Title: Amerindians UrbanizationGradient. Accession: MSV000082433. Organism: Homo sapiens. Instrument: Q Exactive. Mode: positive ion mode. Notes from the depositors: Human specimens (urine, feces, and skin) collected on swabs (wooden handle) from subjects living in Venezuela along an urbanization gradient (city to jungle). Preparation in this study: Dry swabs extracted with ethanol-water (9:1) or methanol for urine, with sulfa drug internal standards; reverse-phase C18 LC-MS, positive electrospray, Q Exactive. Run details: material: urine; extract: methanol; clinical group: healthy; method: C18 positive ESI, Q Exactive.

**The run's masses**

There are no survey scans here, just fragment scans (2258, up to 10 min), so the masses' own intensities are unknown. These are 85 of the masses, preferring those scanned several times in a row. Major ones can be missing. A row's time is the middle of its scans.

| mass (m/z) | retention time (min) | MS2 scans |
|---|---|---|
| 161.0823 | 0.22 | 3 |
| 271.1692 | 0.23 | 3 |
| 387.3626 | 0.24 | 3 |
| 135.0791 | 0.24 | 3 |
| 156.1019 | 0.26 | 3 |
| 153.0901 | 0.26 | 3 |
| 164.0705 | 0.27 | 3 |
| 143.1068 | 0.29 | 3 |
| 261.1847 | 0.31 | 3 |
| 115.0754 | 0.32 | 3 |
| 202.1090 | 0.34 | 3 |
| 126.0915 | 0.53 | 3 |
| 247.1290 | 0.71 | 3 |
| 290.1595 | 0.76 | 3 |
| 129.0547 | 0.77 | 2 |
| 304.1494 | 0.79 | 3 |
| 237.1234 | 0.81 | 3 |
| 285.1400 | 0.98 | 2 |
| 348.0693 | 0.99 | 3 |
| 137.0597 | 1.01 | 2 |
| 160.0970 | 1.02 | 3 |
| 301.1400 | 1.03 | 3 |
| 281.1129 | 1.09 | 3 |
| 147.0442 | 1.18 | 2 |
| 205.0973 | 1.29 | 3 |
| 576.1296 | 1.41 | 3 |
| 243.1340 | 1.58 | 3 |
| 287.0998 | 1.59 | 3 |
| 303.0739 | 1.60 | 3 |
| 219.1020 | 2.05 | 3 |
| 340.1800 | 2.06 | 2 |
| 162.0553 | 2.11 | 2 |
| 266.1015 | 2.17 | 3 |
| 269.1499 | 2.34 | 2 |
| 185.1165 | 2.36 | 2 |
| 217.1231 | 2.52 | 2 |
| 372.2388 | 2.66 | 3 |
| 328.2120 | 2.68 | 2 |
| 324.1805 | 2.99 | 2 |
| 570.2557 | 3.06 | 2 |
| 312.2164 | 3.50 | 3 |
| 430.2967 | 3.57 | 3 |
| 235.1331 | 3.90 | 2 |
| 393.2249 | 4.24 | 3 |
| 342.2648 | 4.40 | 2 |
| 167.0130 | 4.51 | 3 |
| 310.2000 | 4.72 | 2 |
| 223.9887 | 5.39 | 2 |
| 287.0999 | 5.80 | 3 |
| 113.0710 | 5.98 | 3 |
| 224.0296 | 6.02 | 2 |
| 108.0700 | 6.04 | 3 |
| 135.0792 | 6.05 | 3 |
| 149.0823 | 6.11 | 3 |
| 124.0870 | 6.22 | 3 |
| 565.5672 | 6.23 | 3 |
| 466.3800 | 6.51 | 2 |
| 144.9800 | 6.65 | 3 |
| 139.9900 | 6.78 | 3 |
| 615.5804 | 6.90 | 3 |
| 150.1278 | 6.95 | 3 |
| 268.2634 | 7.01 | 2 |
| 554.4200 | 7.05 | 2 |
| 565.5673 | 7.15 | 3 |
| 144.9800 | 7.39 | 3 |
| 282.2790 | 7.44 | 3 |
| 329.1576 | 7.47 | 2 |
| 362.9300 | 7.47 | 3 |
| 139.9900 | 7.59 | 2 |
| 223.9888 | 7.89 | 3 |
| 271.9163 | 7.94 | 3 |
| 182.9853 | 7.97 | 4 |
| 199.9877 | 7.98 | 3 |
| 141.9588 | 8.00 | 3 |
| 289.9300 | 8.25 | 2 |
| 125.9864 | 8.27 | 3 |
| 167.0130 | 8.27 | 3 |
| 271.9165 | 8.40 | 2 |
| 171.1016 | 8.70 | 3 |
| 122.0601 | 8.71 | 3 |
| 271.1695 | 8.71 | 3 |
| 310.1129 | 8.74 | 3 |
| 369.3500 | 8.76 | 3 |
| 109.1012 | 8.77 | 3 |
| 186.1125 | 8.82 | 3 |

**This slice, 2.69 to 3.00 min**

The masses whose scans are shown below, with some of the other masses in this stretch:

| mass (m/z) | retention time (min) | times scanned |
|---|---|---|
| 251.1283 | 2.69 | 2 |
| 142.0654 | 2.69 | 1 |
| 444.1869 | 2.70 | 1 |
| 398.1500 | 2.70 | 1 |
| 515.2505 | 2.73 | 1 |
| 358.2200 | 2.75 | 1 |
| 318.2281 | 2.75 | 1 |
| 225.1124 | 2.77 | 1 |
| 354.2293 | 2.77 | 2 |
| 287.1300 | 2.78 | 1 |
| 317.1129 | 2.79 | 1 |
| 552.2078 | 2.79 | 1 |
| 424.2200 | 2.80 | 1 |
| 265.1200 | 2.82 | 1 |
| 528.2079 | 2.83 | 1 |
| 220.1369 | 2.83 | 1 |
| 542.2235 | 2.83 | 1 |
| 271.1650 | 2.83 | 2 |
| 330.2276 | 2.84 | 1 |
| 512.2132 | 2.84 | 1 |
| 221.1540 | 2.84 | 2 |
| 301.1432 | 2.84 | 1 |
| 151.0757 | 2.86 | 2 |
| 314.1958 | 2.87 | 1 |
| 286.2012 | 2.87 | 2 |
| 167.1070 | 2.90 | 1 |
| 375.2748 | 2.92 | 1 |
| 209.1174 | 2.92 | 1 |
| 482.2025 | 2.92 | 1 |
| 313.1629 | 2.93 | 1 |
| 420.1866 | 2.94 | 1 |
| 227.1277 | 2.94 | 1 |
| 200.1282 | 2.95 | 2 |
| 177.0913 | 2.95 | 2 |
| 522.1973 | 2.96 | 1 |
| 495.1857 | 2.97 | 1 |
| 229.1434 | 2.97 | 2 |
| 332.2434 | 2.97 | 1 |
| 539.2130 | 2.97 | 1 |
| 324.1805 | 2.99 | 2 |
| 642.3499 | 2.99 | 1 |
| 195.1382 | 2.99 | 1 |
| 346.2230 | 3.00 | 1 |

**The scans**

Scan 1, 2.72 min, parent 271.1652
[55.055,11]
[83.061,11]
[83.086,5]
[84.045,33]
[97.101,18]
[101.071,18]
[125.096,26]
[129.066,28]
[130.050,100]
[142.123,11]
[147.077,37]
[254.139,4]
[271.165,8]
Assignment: Ion formula C13H23N2O4+; adduct and structure open.
Fragment ions:
- 271.165 precursor
- 254.139 C13H20NO4+ loss of NH3
- 147.077 C5H11N2O3+ loss of C8H12O
- 142.123 C8H16NO+ loss of C5H7NO3
- 130.050 C5H8NO3+ loss of C8H15NO
- 129.066 C5H9N2O2+ loss of C8H14O2
- 125.096 C8H13O+ loss of C5H10N2O3
- 101.071 C4H9N2O+ loss of C9H14O3
- 97.101 C7H13+ loss of C6H10N2O4
- 84.045 C4H6NO+ loss of C9H17NO3
- 83.086 C6H11+ loss of C7H12N2O4
- 83.061 C4H7N2+ loss of C9H16O4
- 55.055 C4H7+

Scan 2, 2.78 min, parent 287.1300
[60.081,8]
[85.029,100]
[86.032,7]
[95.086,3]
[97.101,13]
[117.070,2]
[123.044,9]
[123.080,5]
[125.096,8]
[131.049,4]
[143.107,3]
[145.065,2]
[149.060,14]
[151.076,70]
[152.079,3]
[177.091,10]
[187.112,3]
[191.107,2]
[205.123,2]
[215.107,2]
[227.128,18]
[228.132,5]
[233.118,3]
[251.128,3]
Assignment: By mass alone: 97.101 C7H13+, 85.029 C4H5O2+, 60.081 C3H10N+. Often a marker: 85.029 (the acylcarnitine marker); isomers are possible.

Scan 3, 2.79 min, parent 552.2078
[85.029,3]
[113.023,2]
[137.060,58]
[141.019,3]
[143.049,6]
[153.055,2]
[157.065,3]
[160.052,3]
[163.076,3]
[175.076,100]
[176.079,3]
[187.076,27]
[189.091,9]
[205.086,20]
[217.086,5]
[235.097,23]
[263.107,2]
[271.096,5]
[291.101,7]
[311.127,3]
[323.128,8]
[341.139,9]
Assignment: Likely formula C26H30O12 ([M+NH4]+, ion C26H34NO12+). Class: Lignan glycosides.
Candidates for C26H30O12 [M+NH4]+, with the chance of each:
- COc1cc(C2OCC3C(c4ccc(OC5OC(C(=O)O)C(O)C(O)C5O)c(OC)c4)OCC23)ccc1O (in silico) 0.12
- other 0.88
Fragment ions:
- 341.139 C20H21O5+
- 323.128 C20H19O4+
- 291.101 C19H15O3+
- 271.096 C16H15O4+
- 235.097 C13H15O4+
- 217.086 C13H13O3+
- 205.086 C12H13O3+
- 189.091 C12H13O2+
- 187.076 C12H11O2+
- 175.076 C11H11O2+
- 143.049 C10H7O+
- 137.060 C8H9O2+

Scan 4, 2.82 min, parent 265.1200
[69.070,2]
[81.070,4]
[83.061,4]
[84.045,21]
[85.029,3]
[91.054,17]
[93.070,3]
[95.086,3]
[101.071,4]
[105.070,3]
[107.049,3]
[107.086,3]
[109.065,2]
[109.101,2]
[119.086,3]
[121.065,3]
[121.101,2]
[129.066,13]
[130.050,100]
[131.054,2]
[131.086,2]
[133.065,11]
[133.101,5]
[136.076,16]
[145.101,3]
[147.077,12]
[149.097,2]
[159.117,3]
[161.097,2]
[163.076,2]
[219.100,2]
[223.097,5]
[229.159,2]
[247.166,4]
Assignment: Formula C13H16N2O4, ion [M+H]+. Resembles Phenylacetylglutamine (NC(=O)CCC(NC(=O)Cc1ccccc1)C(=O)O) but not peak for peak; possibly an isomer.
Fragment ions:
- 147.077 C5H11N2O3+ loss of C8H6O
- 136.076 C8H10NO+ loss of C5H7NO3
- 130.050 C5H8NO3+ loss of C8H9NO
- 129.066 C5H9N2O2+ loss of C8H8O2
- 101.071 C4H9N2O+ loss of C9H8O3
- 91.054 C7H7+ loss of C6H10N2O4
- 84.045 C4H6NO+ loss of C9H11NO3
- 83.061 C4H7N2+ loss of C9H10O4

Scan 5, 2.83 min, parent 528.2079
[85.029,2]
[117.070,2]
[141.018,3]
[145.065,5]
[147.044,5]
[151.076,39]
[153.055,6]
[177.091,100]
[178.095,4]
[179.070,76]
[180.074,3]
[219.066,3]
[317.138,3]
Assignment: Best ion formula, uncertain: C24H34NO12+.
Fragment ions:
- 179.070 C10H11O3+
- 177.091 C11H13O2+
- 153.055 C8H9O3+
- 151.076 C9H11O2+
- 147.044 C9H7O2+
- 145.065 C10H9O+

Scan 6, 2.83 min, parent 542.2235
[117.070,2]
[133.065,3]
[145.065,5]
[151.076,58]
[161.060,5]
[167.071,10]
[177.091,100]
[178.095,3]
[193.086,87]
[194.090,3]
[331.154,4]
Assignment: Likely formula C25H32O12 ([M+NH4]+, ion C25H36NO12+).
Fragment ions:
- 331.154 C19H23O5+
- 193.086 C11H13O3+
- 177.091 C11H13O2+
- 167.071 C9H11O3+
- 161.060 C10H9O2+
- 151.076 C9H11O2+
- 145.065 C10H9O+

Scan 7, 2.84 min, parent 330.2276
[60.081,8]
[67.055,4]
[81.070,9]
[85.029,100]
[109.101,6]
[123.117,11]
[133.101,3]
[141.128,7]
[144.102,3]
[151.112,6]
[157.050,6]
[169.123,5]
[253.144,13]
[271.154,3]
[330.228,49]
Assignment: acylcarnitine; CAR 10:1;O; C17H31NO5; [M+H]+. Only the carbons, unsaturation and extra oxygens of the chain are known.
Fragment ions:
- 330.228 precursor
- 253.144 C14H21O4+
- 169.123 C10H17O2+ loss of C7H15NO3
- 157.050 C7H9O4+ loss of C10H23NO
- 151.112 C10H15O+ loss of C7H17NO4
- 141.128 C9H17O+ loss of C8H15NO4
- 123.117 C9H15+
- 109.101 C8H13+
- 85.029 C4H5O2+
- 81.070 C6H9+
- 67.055 C5H7+
- 60.081 C3H10N+

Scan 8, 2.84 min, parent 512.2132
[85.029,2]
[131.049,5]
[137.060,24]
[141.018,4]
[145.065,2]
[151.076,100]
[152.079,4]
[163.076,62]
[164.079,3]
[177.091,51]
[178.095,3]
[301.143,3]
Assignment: Likely formula C24H30O11 ([M+NH4]+, ion C24H34NO11+).
Fragment ions:
- 177.091 C11H13O2+
- 163.076 C10H11O2+
- 151.076 C9H11O2+
- 141.018 C6H5O4+
- 137.060 C8H9O2+
- 131.049 C9H7O+

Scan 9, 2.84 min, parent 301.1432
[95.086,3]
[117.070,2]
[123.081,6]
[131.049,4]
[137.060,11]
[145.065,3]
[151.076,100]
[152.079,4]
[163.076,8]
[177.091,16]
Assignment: Level 3: related to the [M+H]+ ion of Epiafzelechin Trimethyl Ether, COc1ccc(C2Oc3cc(OC)cc(OC)c3CC2O)cc1, with -O (-15.9949 Da). So [M+H]+ of C18H20O4. Treat the relationship as a lead only.
Fragment ions:
- 163.076 C10H11O2+ loss of C8H10O2
- 151.076 C9H11O2+ loss of C9H10O2
- 145.065 C10H9O+ loss of C8H12O3
- 137.060 C8H9O2+ loss of C10H12O2
- 123.081 C8H11O+ loss of C10H10O3

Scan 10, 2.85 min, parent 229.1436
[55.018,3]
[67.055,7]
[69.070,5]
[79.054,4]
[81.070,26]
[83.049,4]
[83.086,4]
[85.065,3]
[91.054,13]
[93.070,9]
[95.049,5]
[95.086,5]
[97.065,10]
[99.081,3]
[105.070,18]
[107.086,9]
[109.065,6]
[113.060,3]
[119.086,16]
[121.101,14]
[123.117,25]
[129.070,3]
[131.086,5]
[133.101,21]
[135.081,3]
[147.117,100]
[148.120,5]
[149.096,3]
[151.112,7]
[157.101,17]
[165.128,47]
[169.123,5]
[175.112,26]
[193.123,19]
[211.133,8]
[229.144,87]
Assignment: C12H20O4, [M+H]+: FA 12:2;O2 or an isomer (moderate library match).
Fragment ions:
- 229.144 precursor
- 193.123 C12H17O2+ loss of 2 H2O
- 175.112 C12H15O+ loss of 3 H2O
- 165.128 C11H17O+ loss of CH2O2 + H2O
- 157.101 C12H13+
- 147.117 C11H15+
- 133.101 C10H13+
- 129.070 C10H9+
- 123.117 C9H15+ loss of C3H6O4
- 121.101 C9H13+ loss of C3H8O4
- 119.086 C9H11+
- 113.060 C6H9O2+ loss of C6H12O2
- 109.065 C7H9O+ loss of C5H12O3
- 107.086 C8H11+ loss of C4H10O4
- 105.070 C8H9+
- 99.081 C6H11O+ loss of C6H10O3
- 97.065 C6H9O+ loss of C6H12O3
- 95.086 C7H11+ loss of C5H10O4
- 95.049 C6H7O+ loss of C6H14O3
- 93.070 C7H9+ loss of C5H12O4
- 91.054 C7H7+
- 85.065 C5H9O+ loss of C7H12O3
- 83.086 C6H11+ loss of C6H10O4
- 83.049 C5H7O+ loss of C7H14O3
- 81.070 C6H9+ loss of C6H12O4
- 79.054 C6H7+ loss of C6H14O4
- 69.070 C5H9+ loss of C7H12O4
- 67.055 C5H7+ loss of C7H14O4
- 55.018 C3H3O+ loss of C9H18O3

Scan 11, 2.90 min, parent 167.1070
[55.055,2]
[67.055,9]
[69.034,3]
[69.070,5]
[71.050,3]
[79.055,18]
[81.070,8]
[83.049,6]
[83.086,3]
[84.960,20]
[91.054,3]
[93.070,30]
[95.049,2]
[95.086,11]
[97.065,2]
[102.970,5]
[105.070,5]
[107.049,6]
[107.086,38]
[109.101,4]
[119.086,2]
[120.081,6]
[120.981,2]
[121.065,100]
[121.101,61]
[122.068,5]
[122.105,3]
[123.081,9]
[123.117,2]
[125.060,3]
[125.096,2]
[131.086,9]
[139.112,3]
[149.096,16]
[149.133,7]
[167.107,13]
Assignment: Ion formula C10H15O2+; adduct and structure open.
Fragment ions:
- 167.107 precursor
- 149.096 C10H13O+ loss of H2O
- 131.086 C10H11+ loss of 2 H2O
- 123.081 C8H11O+ loss of C2H4O
- 121.101 C9H13+ loss of CH2O2
- 121.065 C8H9O+ loss of C2H6O
- 107.086 C8H11+ loss of C2H4O2
- 107.049 C7H7O+ loss of C3H8O
- 105.070 C8H9+ loss of C2H6O2
- 95.086 C7H11+ loss of C3H4O2
- 93.070 C7H9+ loss of C3H6O2
- 83.049 C5H7O+ loss of C5H8O
- 81.070 C6H9+ loss of C4H6O2
- 79.055 C6H7+ loss of C4H8O2
- 69.070 C5H9+ loss of C5H6O2
- 67.055 C5H7+ loss of C5H8O2

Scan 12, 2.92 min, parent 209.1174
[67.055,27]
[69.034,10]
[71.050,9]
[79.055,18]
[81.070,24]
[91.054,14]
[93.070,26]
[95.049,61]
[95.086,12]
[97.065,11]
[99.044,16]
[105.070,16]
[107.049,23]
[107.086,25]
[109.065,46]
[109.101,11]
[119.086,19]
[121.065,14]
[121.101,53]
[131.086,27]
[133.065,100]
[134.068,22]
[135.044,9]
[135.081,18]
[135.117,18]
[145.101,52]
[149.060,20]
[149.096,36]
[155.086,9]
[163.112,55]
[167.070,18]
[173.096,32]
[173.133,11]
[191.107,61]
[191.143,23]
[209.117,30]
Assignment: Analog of 8-[3-oxo-2-[(E)-pent-2-enyl]cyclopenten-1-yl]octanoic acid (CCC=CCC1=C(CCCCCCCC(=O)O)CCC1=O); mass difference -84.0939, -C6H12. Formula C12H16O3, [M+H]+. The link is tentative.
Fragment ions:
- 209.117 precursor
- 191.107 C12H15O2+ loss of H2O
- 173.096 C12H13O+ loss of 2 H2O
- 163.112 C11H15O+ loss of CH2O2
- 155.086 C12H11+ loss of 3 H2O
- 149.096 C10H13O+ loss of C2H4O2
- 149.060 C9H9O2+ loss of C3H8O
- 145.101 C11H13+ loss of CH2O2 + H2O
- 135.117 C10H15+ loss of C2H2O3
- 135.081 C9H11O+ loss of C3H6O2
- 135.044 C8H7O2+ loss of C4H10O
- 133.065 C9H9O+ loss of C3H8O2
- 131.086 C10H11+ loss of C2H6O3
- 121.101 C9H13+ loss of C3H4O3
- 121.065 C8H9O+ loss of C4H8O2
- 119.086 C9H11+ loss of C3H6O3
- 109.101 C8H13+ loss of C4H4O3
- 109.065 C7H9O+ loss of C5H8O2
- 107.086 C8H11+ loss of C4H6O3
- 107.049 C7H7O+ loss of C5H10O2
- 105.070 C8H9+ loss of C4H8O3
- 97.065 C6H9O+ loss of C6H8O2
- 95.086 C7H11+ loss of C5H6O3
- 95.049 C6H7O+ loss of C6H10O2
- 93.070 C7H9+ loss of C5H8O3
- 91.054 C7H7+ loss of C5H10O3
- 81.070 C6H9+ loss of C6H8O3
- 79.055 C6H7+ loss of C6H10O3

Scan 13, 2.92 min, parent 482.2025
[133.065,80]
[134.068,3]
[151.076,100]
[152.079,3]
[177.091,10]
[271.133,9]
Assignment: Likely formula C23H28O10 ([M+NH4]+, ion C23H32NO10+).
Fragment ions:
- 271.133 C17H19O3+
- 177.091 C11H13O2+
- 151.076 C9H11O2+
- 133.065 C9H9O+

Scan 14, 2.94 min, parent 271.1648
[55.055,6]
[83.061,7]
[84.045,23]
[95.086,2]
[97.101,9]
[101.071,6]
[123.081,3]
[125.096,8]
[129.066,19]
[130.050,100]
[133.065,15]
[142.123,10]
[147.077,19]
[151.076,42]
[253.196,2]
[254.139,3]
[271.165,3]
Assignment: Likely formula C13H22N2O4 ([M+H]+, ion C13H23N2O4+).
Fragment ions:
- 271.165 precursor
- 151.076 C9H11O2+ loss of C4H12N2O2
- 147.077 C5H11N2O3+ loss of C8H12O
- 142.123 C8H16NO+ loss of C5H7NO3
- 133.065 C9H9O+
- 130.050 C5H8NO3+ loss of C8H15NO
- 129.066 C5H9N2O2+ loss of C8H14O2
- 125.096 C8H13O+ loss of C5H10N2O3
- 101.071 C4H9N2O+ loss of C9H14O3
- 97.101 C7H13+ loss of C6H10N2O4
- 84.045 C4H6NO+ loss of C9H17NO3
- 83.061 C4H7N2+ loss of C9H16O4
- 55.055 C4H7+

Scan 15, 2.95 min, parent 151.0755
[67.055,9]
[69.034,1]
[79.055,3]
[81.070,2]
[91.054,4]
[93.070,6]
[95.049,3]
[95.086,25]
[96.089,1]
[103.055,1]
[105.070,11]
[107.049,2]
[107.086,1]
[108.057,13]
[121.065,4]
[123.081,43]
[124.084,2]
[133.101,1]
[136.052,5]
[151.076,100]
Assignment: Ion formula C9H11O2+; adduct and structure open. May be an in-source fragment.
Fragment ions:
- 151.076 precursor
- 136.052 C8H8O2+•
- 123.081 C8H11O+ loss of CO
- 121.065 C8H9O+ loss of CH2O
- 108.057 C7H8O+•
- 105.070 C8H9+ loss of CH2O2
- 95.086 C7H11+ loss of C2O2
- 95.049 C6H7O+ loss of C3H4O
- 93.070 C7H9+ loss of C2H2O2
- 91.054 C7H7+ loss of C2H4O2
- 81.070 C6H9+ loss of C3H2O2
- 79.055 C6H7+ loss of C3H4O2
- 67.055 C5H7+ loss of C4H4O2

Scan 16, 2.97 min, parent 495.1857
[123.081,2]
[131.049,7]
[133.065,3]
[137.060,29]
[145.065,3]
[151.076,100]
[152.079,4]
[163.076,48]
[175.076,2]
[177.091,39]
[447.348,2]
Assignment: Best ion formula, uncertain: C24H31O11+.
Fragment ions:
- 177.091 C11H13O2+
- 163.076 C10H11O2+
- 151.076 C9H11O2+
- 137.060 C8H9O2+
- 131.049 C9H7O+

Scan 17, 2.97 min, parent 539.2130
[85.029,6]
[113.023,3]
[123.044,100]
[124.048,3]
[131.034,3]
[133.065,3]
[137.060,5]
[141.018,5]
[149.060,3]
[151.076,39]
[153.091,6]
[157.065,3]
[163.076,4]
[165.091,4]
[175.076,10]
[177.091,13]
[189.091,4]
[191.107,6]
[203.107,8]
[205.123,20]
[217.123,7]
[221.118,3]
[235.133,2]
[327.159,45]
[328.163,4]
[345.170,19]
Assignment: Best ion formula, uncertain: C26H35O12+.
Candidates for C26H34O12 [M+H]+, with the chance of each:
- O=COC(CCc1ccc(O)c(O)c1)CC(CCc1ccc(O)c(O)c1)OC1OC(CO)C(O)C(O)C1O 0.21
- COc1ccc(CC(COC2OC(C(=O)O)C(O)C(O)C2O)C(CO)Cc2ccc(O)c(O)c2)cc1OC (in silico) 0.04
- other 0.75
Fragment ions:
- 345.170 C20H25O5+ loss of C6H10O7
- 327.159 C20H23O4+
- 217.123 C14H17O2+
- 205.123 C13H17O2+
- 203.107 C13H15O2+
- 191.107 C12H15O2+
- 189.091 C12H13O2+
- 177.091 C11H13O2+
- 175.076 C11H11O2+
- 165.091 C10H13O2+
- 163.076 C10H11O2+
- 153.091 C9H13O2+
- 151.076 C9H11O2+
- 141.018 C6H5O4+
- 137.060 C8H9O2+
- 123.044 C7H7O2+
- 85.029 C4H5O2+

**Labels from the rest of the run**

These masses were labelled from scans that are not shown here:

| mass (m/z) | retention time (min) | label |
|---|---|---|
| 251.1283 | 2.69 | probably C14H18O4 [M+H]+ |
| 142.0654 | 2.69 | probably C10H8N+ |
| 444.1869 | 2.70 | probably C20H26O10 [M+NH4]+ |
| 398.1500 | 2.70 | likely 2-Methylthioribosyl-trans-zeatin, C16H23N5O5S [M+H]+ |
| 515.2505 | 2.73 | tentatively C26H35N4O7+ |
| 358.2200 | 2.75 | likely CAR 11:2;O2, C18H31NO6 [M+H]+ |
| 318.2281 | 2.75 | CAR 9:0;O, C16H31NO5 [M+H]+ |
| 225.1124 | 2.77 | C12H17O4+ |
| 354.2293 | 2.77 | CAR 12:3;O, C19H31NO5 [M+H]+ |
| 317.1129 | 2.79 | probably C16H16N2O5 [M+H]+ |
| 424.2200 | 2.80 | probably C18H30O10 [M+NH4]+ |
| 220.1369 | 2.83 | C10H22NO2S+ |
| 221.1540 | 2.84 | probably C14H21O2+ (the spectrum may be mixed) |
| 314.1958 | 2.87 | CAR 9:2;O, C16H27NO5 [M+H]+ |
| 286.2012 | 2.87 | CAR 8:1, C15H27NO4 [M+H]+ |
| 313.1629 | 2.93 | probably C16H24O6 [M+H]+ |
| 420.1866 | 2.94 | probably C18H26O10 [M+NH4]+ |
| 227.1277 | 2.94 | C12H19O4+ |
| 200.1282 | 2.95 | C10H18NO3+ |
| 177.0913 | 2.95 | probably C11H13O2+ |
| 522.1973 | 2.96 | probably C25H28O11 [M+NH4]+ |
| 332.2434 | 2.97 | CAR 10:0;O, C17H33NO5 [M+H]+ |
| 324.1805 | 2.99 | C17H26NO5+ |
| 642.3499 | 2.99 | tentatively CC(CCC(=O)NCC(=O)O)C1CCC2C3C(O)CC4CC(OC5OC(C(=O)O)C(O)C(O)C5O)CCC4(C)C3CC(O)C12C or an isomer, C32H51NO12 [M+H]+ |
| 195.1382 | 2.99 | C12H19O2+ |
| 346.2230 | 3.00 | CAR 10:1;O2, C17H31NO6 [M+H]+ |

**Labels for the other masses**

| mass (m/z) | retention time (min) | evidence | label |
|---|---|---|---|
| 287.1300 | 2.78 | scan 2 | unlabelled |
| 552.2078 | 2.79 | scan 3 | probably C26H30O12 [M+NH4]+ |
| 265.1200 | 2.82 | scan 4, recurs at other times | tentatively Phenylacetylglutamine or an isomer, C13H16N2O4 [M+H]+ (perhaps background, or a peak's tail) |
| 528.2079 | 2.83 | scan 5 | tentatively C24H34NO12+ |
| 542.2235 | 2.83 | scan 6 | probably C25H32O12 [M+NH4]+ |
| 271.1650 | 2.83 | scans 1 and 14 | probably C13H22N2O4 [M+H]+ |
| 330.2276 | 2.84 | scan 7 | CAR 10:1;O, C17H31NO5 [M+H]+ |
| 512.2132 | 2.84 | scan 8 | probably C24H30O11 [M+NH4]+ |
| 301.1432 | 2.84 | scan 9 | probably C18H20O4 [M+H]+ |
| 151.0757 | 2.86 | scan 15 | C9H11O2+ |
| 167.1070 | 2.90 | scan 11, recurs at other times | C10H15O2+ (perhaps background, or a peak's tail) |
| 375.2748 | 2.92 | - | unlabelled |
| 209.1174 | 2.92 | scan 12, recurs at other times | probably C12H16O3 [M+H]+ (perhaps background, or a peak's tail) |
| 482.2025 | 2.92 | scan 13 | probably C23H28O10 [M+NH4]+ |
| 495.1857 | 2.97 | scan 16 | tentatively C24H31O11+ |
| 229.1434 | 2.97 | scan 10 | tentatively FA 12:2;O2 or an isomer, C12H20O4 [M+H]+ |
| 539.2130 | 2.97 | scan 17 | tentatively C26H35O12+ |